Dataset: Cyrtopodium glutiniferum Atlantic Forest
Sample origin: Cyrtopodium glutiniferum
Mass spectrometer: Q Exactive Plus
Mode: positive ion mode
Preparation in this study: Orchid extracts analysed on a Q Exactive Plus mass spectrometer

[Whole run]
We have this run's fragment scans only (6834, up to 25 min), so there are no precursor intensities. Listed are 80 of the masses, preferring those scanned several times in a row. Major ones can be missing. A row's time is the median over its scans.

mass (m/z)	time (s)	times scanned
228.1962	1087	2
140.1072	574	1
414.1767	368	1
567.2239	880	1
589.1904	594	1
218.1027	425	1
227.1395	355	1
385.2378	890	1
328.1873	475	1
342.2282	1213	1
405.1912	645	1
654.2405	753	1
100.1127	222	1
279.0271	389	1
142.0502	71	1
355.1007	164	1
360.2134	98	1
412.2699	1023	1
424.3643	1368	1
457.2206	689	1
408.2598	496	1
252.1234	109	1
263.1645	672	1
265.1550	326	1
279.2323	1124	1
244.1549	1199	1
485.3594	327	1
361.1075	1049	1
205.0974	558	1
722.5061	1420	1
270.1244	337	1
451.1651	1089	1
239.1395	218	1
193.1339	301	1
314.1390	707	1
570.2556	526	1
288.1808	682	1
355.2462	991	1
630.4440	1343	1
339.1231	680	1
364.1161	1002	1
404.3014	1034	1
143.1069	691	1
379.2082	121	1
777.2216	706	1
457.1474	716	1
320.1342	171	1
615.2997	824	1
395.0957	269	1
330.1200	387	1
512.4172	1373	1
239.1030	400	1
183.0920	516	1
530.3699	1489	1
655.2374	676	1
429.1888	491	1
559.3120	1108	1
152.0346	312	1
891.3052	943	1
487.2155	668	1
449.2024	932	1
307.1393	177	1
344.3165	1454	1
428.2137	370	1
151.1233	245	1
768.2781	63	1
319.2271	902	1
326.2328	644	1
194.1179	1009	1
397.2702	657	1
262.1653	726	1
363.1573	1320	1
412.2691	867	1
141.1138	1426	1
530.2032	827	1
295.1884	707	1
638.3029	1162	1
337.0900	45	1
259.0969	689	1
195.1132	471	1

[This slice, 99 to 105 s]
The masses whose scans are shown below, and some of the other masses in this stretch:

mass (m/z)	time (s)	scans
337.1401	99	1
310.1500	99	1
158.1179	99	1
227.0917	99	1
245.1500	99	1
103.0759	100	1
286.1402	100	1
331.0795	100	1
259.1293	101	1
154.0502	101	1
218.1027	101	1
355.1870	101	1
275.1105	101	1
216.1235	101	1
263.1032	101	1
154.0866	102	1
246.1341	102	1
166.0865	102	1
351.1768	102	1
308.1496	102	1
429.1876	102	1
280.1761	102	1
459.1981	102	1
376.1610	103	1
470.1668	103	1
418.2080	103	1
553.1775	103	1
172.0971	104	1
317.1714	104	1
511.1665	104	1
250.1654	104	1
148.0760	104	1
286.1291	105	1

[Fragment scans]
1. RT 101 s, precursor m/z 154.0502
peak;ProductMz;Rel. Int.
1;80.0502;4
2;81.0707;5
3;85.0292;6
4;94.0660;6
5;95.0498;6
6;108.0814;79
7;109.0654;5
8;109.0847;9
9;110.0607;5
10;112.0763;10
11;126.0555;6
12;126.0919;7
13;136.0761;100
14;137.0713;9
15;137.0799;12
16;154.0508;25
Tentative composition C7H8NO3+.

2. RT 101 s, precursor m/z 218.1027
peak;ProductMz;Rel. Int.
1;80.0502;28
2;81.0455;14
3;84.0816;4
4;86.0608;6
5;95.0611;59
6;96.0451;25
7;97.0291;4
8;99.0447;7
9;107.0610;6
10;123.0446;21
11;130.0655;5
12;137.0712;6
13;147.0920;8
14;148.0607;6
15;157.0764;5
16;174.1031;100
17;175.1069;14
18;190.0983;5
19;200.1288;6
The ion is C9H16NO5+. A better scan would help confirm this. Some main peaks are unassigned, so the spectrum may be mixed.

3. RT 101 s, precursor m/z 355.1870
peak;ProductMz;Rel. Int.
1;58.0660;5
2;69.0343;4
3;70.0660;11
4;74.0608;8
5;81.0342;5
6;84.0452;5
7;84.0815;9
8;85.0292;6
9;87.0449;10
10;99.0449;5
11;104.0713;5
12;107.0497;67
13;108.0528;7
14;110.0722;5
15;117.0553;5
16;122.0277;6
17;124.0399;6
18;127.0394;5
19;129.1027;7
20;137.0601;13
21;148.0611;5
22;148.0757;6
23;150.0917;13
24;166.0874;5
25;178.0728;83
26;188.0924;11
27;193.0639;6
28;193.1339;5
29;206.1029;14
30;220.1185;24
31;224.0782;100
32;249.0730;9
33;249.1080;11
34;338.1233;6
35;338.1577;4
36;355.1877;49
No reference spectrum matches. No formula scored well. Small ions: 150.0917 C9H12NO+, 148.0611 C5H10NO4+, 129.1027 C6H13N2O+, 127.0394 C6H7O3+, 124.0399 C6H6NO2+, 110.0722 C5H8N3+, 107.0497 C7H7O+, 104.0713 C4H10NO2+, 87.0449 C4H7O2+, 85.0292 C4H5O2+, 84.0815 C5H10N+, 81.0342 C5H5O+, 74.0608 C3H8NO+, 70.0660 C4H8N+.

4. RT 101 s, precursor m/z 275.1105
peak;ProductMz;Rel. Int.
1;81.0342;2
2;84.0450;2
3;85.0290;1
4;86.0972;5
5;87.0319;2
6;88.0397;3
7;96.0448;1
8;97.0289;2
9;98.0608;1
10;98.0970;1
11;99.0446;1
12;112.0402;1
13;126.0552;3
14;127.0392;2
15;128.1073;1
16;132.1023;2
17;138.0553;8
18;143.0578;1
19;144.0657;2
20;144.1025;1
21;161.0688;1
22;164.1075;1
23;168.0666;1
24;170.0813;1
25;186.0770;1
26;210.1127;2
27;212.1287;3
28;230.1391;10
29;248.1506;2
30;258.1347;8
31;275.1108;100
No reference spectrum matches. No formula scored well. Small ions: 144.1025 C7H14NO2+, 138.0553 C7H8NO2+, 132.1023 C6H14NO2+, 128.1073 C7H14NO+, 126.0552 C6H8NO2+, 112.0402 C5H6NO2+, 99.0446 C5H7O2+, 98.0970 C6H12N+, 98.0608 C5H8NO+, 97.0289 C5H5O2+, 96.0448 C5H6NO+, 88.0397 C3H6NO2+, 86.0972 C5H12N+, 85.0290 C4H5O2+, 84.0450 C4H6NO+, 81.0342 C5H5O+. Often a marker: 86.0972 (leucine or isoleucine immonium), 84.0450 (glutamate or glutamine fragment); isomers are possible.

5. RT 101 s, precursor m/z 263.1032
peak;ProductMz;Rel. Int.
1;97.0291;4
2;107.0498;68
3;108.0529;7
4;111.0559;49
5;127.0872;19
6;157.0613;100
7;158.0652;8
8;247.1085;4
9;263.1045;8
Tentative composition C13H15N2O4+.
Peak assignments:
  263.1045 = precursor
  157.0613 = C6H9N2O3+ loss of C7H6O
  127.0872 = C6H11N2O+ loss of C7H4O3
  111.0559 = C5H7N2O+ loss of C8H8O3
  107.0498 = C7H7O+ loss of C6H8N2O3
  97.0291 = C5H5O2+ loss of C8H10N2O2

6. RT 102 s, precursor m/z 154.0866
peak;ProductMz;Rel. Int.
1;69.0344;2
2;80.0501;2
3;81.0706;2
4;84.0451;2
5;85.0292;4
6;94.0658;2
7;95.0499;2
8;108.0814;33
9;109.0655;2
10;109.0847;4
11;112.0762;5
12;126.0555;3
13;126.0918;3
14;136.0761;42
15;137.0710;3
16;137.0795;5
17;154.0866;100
The ion is C8H12NO2+.
Peak assignments:
  154.0866 = precursor
  136.0761 = C8H10NO+ loss of H2O
  126.0918 = C7H12NO+ loss of CO
  126.0555 = C6H8NO2+ loss of C2H4
  112.0762 = C6H10NO+ loss of C2H2O
  109.0655 = C7H9O+ loss of CH3NO
  108.0814 = C7H10N+ loss of CH2O2
  95.0499 = C6H7O+ loss of C2H5NO
  94.0658 = C6H8N+ loss of C2H4O2
  85.0292 = C4H5O2+ loss of C4H7N
  84.0451 = C4H6NO+ loss of C4H6O
  81.0706 = C6H9+ loss of C2H3NO2
  80.0501 = C5H6N+ loss of C3H6O2
  69.0344 = C4H5O+ loss of C4H7NO

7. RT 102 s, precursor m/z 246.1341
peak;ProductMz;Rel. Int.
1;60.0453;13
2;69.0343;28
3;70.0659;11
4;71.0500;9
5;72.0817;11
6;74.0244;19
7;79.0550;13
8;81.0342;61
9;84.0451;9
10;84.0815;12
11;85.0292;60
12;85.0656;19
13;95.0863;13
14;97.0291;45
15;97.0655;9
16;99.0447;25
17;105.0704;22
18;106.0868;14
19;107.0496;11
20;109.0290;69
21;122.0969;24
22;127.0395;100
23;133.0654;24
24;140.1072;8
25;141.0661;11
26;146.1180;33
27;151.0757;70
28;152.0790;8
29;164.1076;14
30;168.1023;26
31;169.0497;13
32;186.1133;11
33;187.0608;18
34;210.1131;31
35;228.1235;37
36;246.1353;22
The ion is C11H20NO5+.
Peak assignments:
  246.1353 = precursor
  228.1235 = C11H18NO4+ loss of H2O
  210.1131 = C11H16NO3+ loss of 2 H2O
  187.0608 = C8H11O5+ loss of C3H9N
  186.1133 = C9H16NO3+ loss of C2H4O2
  169.0497 = C8H9O4+
  168.1023 = C9H14NO2+ loss of C2H6O3
  164.1076 = C10H14NO+
  151.0757 = C9H11O2+
  146.1180 = C7H16NO2+ loss of C4H4O3
  140.1072 = C8H14NO+ loss of C3H6O4
  133.0654 = C9H9O+
  127.0395 = C6H7O3+ loss of C5H13NO2
  122.0969 = C8H12N+ loss of C3H8O5
  109.0290 = C6H5O2+
  107.0496 = C7H7O+
  106.0868 = C4H12NO2+ loss of C7H8O3
  105.0704 = C8H9+
  99.0447 = C5H7O2+ loss of C6H13NO3
  97.0655 = C6H9O+ loss of C5H11NO4
  97.0291 = C5H5O2+ loss of C6H15NO3
  95.0863 = C7H11+ loss of C4H9NO5
  85.0656 = C5H9O+ loss of C6H11NO4
  85.0292 = C4H5O2+ loss of C7H15NO3
  84.0815 = C5H10N+ loss of C6H10O5
  84.0451 = C4H6NO+ loss of C7H14O4
  81.0342 = C5H5O+ loss of C6H15NO4
  79.0550 = C6H7+ loss of C5H13NO5
  74.0244 = C2H4NO2+ loss of C9H16O3
  72.0817 = C4H10N+ loss of C7H10O5
  71.0500 = C4H7O+ loss of C7H13NO4
  70.0659 = C4H8N+ loss of C7H12O5
  69.0343 = C4H5O+ loss of C7H15NO4
  60.0453 = C2H6NO+ loss of C9H14O4

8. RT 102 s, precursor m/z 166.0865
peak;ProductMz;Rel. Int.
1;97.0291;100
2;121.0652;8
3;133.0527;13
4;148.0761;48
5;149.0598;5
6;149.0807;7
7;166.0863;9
The ion is C9H12NO2+.
Peak assignments:
  166.0863 = precursor
  149.0598 = C9H9O2+ loss of NH3
  148.0761 = C9H10NO+ loss of H2O
  133.0527 = C8H7NO+•
  121.0652 = C8H9O+ loss of CH3NO
  97.0291 = C5H5O2+ loss of C4H7N

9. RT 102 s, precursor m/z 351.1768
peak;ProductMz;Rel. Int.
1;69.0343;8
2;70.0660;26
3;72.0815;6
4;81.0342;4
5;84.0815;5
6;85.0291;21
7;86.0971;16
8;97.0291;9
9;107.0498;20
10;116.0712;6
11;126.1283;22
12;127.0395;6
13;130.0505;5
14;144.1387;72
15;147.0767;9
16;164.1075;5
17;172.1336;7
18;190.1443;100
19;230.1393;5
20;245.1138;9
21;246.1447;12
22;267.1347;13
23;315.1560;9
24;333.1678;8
Likely formula C14H26N2O8 ([M+H]+, ion C14H27N2O8+).
Peak assignments:
  333.1678 = C14H25N2O7+ loss of H2O
  315.1560 = C14H23N2O6+ loss of 2 H2O
  267.1347 = C13H19N2O4+
  245.1138 = C10H17N2O5+ loss of C4H10O3
  230.1393 = C11H20NO4+ loss of C3H7NO4
  190.1443 = C9H20NO3+ loss of C5H7NO5
  172.1336 = C9H18NO2+ loss of C5H9NO6
  164.1075 = C10H14NO+
  147.0767 = C5H11N2O3+
  144.1387 = C8H18NO+
  130.0505 = C5H8NO3+
  127.0395 = C6H7O3+
  126.1283 = C8H16N+
  116.0712 = C5H10NO2+
  107.0498 = C7H7O+
  97.0291 = C5H5O2+
  86.0971 = C5H12N+
  85.0291 = C4H5O2+
  84.0815 = C5H10N+
  81.0342 = C5H5O+
  72.0815 = C4H10N+
  70.0660 = C4H8N+
  69.0343 = C4H5O+

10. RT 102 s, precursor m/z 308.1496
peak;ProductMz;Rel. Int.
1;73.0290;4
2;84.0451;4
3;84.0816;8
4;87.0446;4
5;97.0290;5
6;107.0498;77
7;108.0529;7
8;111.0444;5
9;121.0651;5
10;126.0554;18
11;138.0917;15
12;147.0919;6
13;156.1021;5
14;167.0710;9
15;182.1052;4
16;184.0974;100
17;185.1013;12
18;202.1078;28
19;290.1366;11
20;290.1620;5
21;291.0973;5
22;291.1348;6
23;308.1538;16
Likely formula C16H21NO5 ([M+H]+, ion C16H22NO5+).
Peak assignments:
  308.1538 = precursor
  202.1078 = C9H16NO4+ loss of C7H6O
  184.0974 = C9H14NO3+ loss of C7H8O2
  167.0710 = C9H11O3+ loss of C7H11NO2
  156.1021 = C8H14NO2+ loss of C8H8O3
  138.0917 = C8H12NO+ loss of C8H10O4
  126.0554 = C6H8NO2+ loss of C10H14O3
  121.0651 = C8H9O+ loss of C8H13NO4
  111.0444 = C6H7O2+ loss of C10H15NO3
  107.0498 = C7H7O+
  97.0290 = C5H5O2+
  87.0446 = C4H7O2+
  84.0816 = C5H10N+
  84.0451 = C4H6NO+
  73.0290 = C3H5O2+

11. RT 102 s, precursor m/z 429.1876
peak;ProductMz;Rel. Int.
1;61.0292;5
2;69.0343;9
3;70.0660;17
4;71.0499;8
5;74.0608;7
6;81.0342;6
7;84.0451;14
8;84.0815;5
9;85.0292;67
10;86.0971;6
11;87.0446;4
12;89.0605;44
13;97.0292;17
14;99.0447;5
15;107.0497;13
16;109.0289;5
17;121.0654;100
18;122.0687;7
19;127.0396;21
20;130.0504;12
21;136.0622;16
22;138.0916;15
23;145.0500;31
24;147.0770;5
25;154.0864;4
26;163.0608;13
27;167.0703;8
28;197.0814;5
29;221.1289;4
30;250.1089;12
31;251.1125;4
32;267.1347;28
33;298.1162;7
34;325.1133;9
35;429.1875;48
Likely formula C19H28N2O9 ([M+H]+, ion C19H29N2O9+). A better scan would help confirm this.
Peak assignments:
  429.1875 = precursor
  267.1347 = C13H19N2O4+ loss of C6H10O5
  250.1089 = C13H16NO4+ loss of C6H13NO5
  221.1289 = C12H17N2O2+
  197.0814 = C10H13O4+
  167.0703 = C9H11O3+
  163.0608 = C6H11O5+
  154.0864 = C8H12NO2+
  147.0770 = C5H11N2O3+
  145.0500 = C6H9O4+
  138.0916 = C8H12NO+
  130.0504 = C5H8NO3+
  127.0396 = C6H7O3+
  121.0654 = C8H9O+
  109.0289 = C6H5O2+
  107.0497 = C7H7O+
  99.0447 = C5H7O2+
  97.0292 = C5H5O2+
  89.0605 = C4H9O2+
  87.0446 = C4H7O2+
  86.0971 = C5H12N+
  85.0292 = C4H5O2+
  84.0815 = C5H10N+
  84.0451 = C4H6NO+
  81.0342 = C5H5O+
  74.0608 = C3H8NO+
  71.0499 = C4H7O+
  70.0660 = C4H8N+
  69.0343 = C4H5O+
  61.0292 = C2H5O2+

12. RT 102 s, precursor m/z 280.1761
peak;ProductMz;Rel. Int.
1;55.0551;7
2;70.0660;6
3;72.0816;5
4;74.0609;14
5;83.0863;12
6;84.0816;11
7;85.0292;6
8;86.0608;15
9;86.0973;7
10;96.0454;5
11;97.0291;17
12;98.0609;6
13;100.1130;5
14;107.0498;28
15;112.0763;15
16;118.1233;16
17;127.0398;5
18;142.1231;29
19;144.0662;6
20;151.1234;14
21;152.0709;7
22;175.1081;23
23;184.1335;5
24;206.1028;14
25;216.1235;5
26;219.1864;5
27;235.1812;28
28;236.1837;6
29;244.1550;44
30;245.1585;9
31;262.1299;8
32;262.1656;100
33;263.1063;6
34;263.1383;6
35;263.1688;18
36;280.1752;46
Likely formula C12H25NO6 ([M+H]+, ion C12H26NO6+).
Peak assignments:
  280.1752 = precursor
  262.1656 = C12H24NO5+ loss of H2O
  244.1550 = C12H22NO4+ loss of 2 H2O
  216.1235 = C10H18NO4+
  206.1028 = C8H16NO5+ loss of C4H10O
  184.1335 = C10H18NO2+
  152.0709 = C8H10NO2+
  144.0662 = C6H10NO3+
  142.1231 = C8H16NO+ loss of C4H10O5
  127.0398 = C6H7O3+
  118.1233 = C6H16NO+ loss of C6H10O5
  112.0763 = C6H10NO+
  107.0498 = C7H7O+
  100.1130 = C6H14N+ loss of C6H12O6
  98.0609 = C5H8NO+
  97.0291 = C5H5O2+
  96.0454 = C5H6NO+
  86.0973 = C5H12N+ loss of C7H14O6
  86.0608 = C4H8NO+ loss of C8H18O5
  85.0292 = C4H5O2+
  84.0816 = C5H10N+ loss of C7H16O6
  83.0863 = C6H11+ loss of C6H15NO6
  74.0609 = C3H8NO+
  72.0816 = C4H10N+
  70.0660 = C4H8N+
  55.0551 = C4H7+

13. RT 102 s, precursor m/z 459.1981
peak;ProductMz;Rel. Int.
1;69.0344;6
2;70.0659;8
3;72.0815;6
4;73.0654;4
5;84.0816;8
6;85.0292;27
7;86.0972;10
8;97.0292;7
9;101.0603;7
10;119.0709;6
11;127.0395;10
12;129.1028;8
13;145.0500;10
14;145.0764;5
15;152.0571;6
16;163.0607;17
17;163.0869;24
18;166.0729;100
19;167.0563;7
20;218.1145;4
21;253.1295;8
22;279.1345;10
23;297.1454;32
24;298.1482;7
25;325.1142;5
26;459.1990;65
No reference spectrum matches. No formula scored well. Neutral losses: C6H10O5 to 297.1454, C6H12O6 to 279.1345. Small ions: 166.0729 C6H8N5O+, 163.0607 C6H11O5+, 145.0500 C6H9O4+, 129.1028 C6H13N2O+, 127.0395 C6H7O3+, 119.0709 C5H11O3+, 101.0603 C5H9O2+, 97.0292 C5H5O2+, 86.0972 C5H12N+, 85.0292 C4H5O2+, 84.0816 C5H10N+, 72.0815 C4H10N+, 70.0659 C4H8N+. Often a marker: 163.0607 (hexose oxonium); isomers are possible.

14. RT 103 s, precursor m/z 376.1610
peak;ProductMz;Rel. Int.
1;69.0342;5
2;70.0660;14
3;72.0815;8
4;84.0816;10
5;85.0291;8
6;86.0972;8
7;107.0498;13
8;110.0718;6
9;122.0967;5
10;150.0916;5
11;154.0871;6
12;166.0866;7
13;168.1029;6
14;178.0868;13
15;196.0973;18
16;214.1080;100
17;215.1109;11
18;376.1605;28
The ion is C16H26NO9+.
Peak assignments:
  376.1605 = precursor
  214.1080 = C10H16NO4+ loss of C6H10O5
  196.0973 = C10H14NO3+ loss of C6H12O6
  178.0868 = C10H12NO2+ loss of C6H14O7
  168.1029 = C9H14NO2+
  166.0866 = C9H12NO2+
  154.0871 = C8H12NO2+
  150.0916 = C9H12NO+
  122.0967 = C8H12N+
  107.0498 = C7H7O+
  86.0972 = C5H12N+
  85.0291 = C4H5O2+
  84.0816 = C5H10N+
  72.0815 = C4H10N+
  70.0660 = C4H8N+
  69.0342 = C4H5O+

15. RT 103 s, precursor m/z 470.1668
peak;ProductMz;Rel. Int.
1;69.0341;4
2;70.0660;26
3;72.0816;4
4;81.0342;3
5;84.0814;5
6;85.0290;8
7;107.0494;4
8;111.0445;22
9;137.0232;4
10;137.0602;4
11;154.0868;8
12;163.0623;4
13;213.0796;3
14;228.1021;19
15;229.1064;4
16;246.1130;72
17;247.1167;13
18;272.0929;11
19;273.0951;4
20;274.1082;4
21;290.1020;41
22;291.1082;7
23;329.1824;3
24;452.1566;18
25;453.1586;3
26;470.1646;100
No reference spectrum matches. No formula scored well. Neutral losses: H2O to 452.1566. Small ions: 154.0868 C8H12NO2+, 111.0445 C6H7O2+, 107.0494 C7H7O+, 85.0290 C4H5O2+, 84.0814 C5H10N+, 72.0816 C4H10N+.

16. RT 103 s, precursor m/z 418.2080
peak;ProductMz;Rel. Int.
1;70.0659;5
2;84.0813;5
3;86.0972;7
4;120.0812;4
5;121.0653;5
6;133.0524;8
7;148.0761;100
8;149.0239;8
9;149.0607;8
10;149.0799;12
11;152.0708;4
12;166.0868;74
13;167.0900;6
Tentative composition C19H32NO9+.
Peak assignments:
  166.0868 = C9H12NO2+
  152.0708 = C8H10NO2+
  149.0607 = C9H9O2+
  149.0239 = C8H5O3+
  148.0761 = C9H10NO+
  121.0653 = C8H9O+
  120.0812 = C8H10N+
  86.0972 = C5H12N+
  84.0813 = C5H10N+
  70.0659 = C4H8N+

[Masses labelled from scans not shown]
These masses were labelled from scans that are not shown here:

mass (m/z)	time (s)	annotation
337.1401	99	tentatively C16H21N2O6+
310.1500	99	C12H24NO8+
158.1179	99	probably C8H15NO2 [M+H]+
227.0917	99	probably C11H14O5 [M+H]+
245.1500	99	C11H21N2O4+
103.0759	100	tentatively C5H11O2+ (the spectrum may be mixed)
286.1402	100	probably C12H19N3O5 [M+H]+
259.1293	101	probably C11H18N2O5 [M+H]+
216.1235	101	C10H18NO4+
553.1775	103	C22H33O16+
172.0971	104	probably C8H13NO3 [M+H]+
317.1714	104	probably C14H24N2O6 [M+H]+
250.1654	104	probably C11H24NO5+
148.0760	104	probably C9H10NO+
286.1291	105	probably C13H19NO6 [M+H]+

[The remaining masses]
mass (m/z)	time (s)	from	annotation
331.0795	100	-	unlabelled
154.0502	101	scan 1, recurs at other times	tentatively C7H8NO3+ (perhaps background, or a peak's tail)
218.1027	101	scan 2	probably C9H16NO5+ (the spectrum may be mixed)
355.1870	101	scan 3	unlabelled
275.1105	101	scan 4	unlabelled
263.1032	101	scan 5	tentatively C13H15N2O4+
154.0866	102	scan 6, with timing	probably [M+H-H2O]+ of the molecule that gives 172.0971 (C8H13NO3)
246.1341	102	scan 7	C11H20NO5+
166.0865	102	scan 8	C9H12NO2+
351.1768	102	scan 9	probably C14H26N2O8 [M+H]+
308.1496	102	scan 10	probably C16H21NO5 [M+H]+
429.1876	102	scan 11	probably C19H28N2O9 [M+H]+
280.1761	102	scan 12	probably C12H25NO6 [M+H]+
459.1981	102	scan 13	unlabelled
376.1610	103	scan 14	C16H26NO9+
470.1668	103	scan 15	unlabelled
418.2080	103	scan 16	tentatively C19H32NO9+
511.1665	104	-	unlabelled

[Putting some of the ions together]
- At 104 s, 2 masses probably come from one molecule, C8H13NO3: 172.0971 [M+H]+ and 154.0866 [M+H-H2O]+.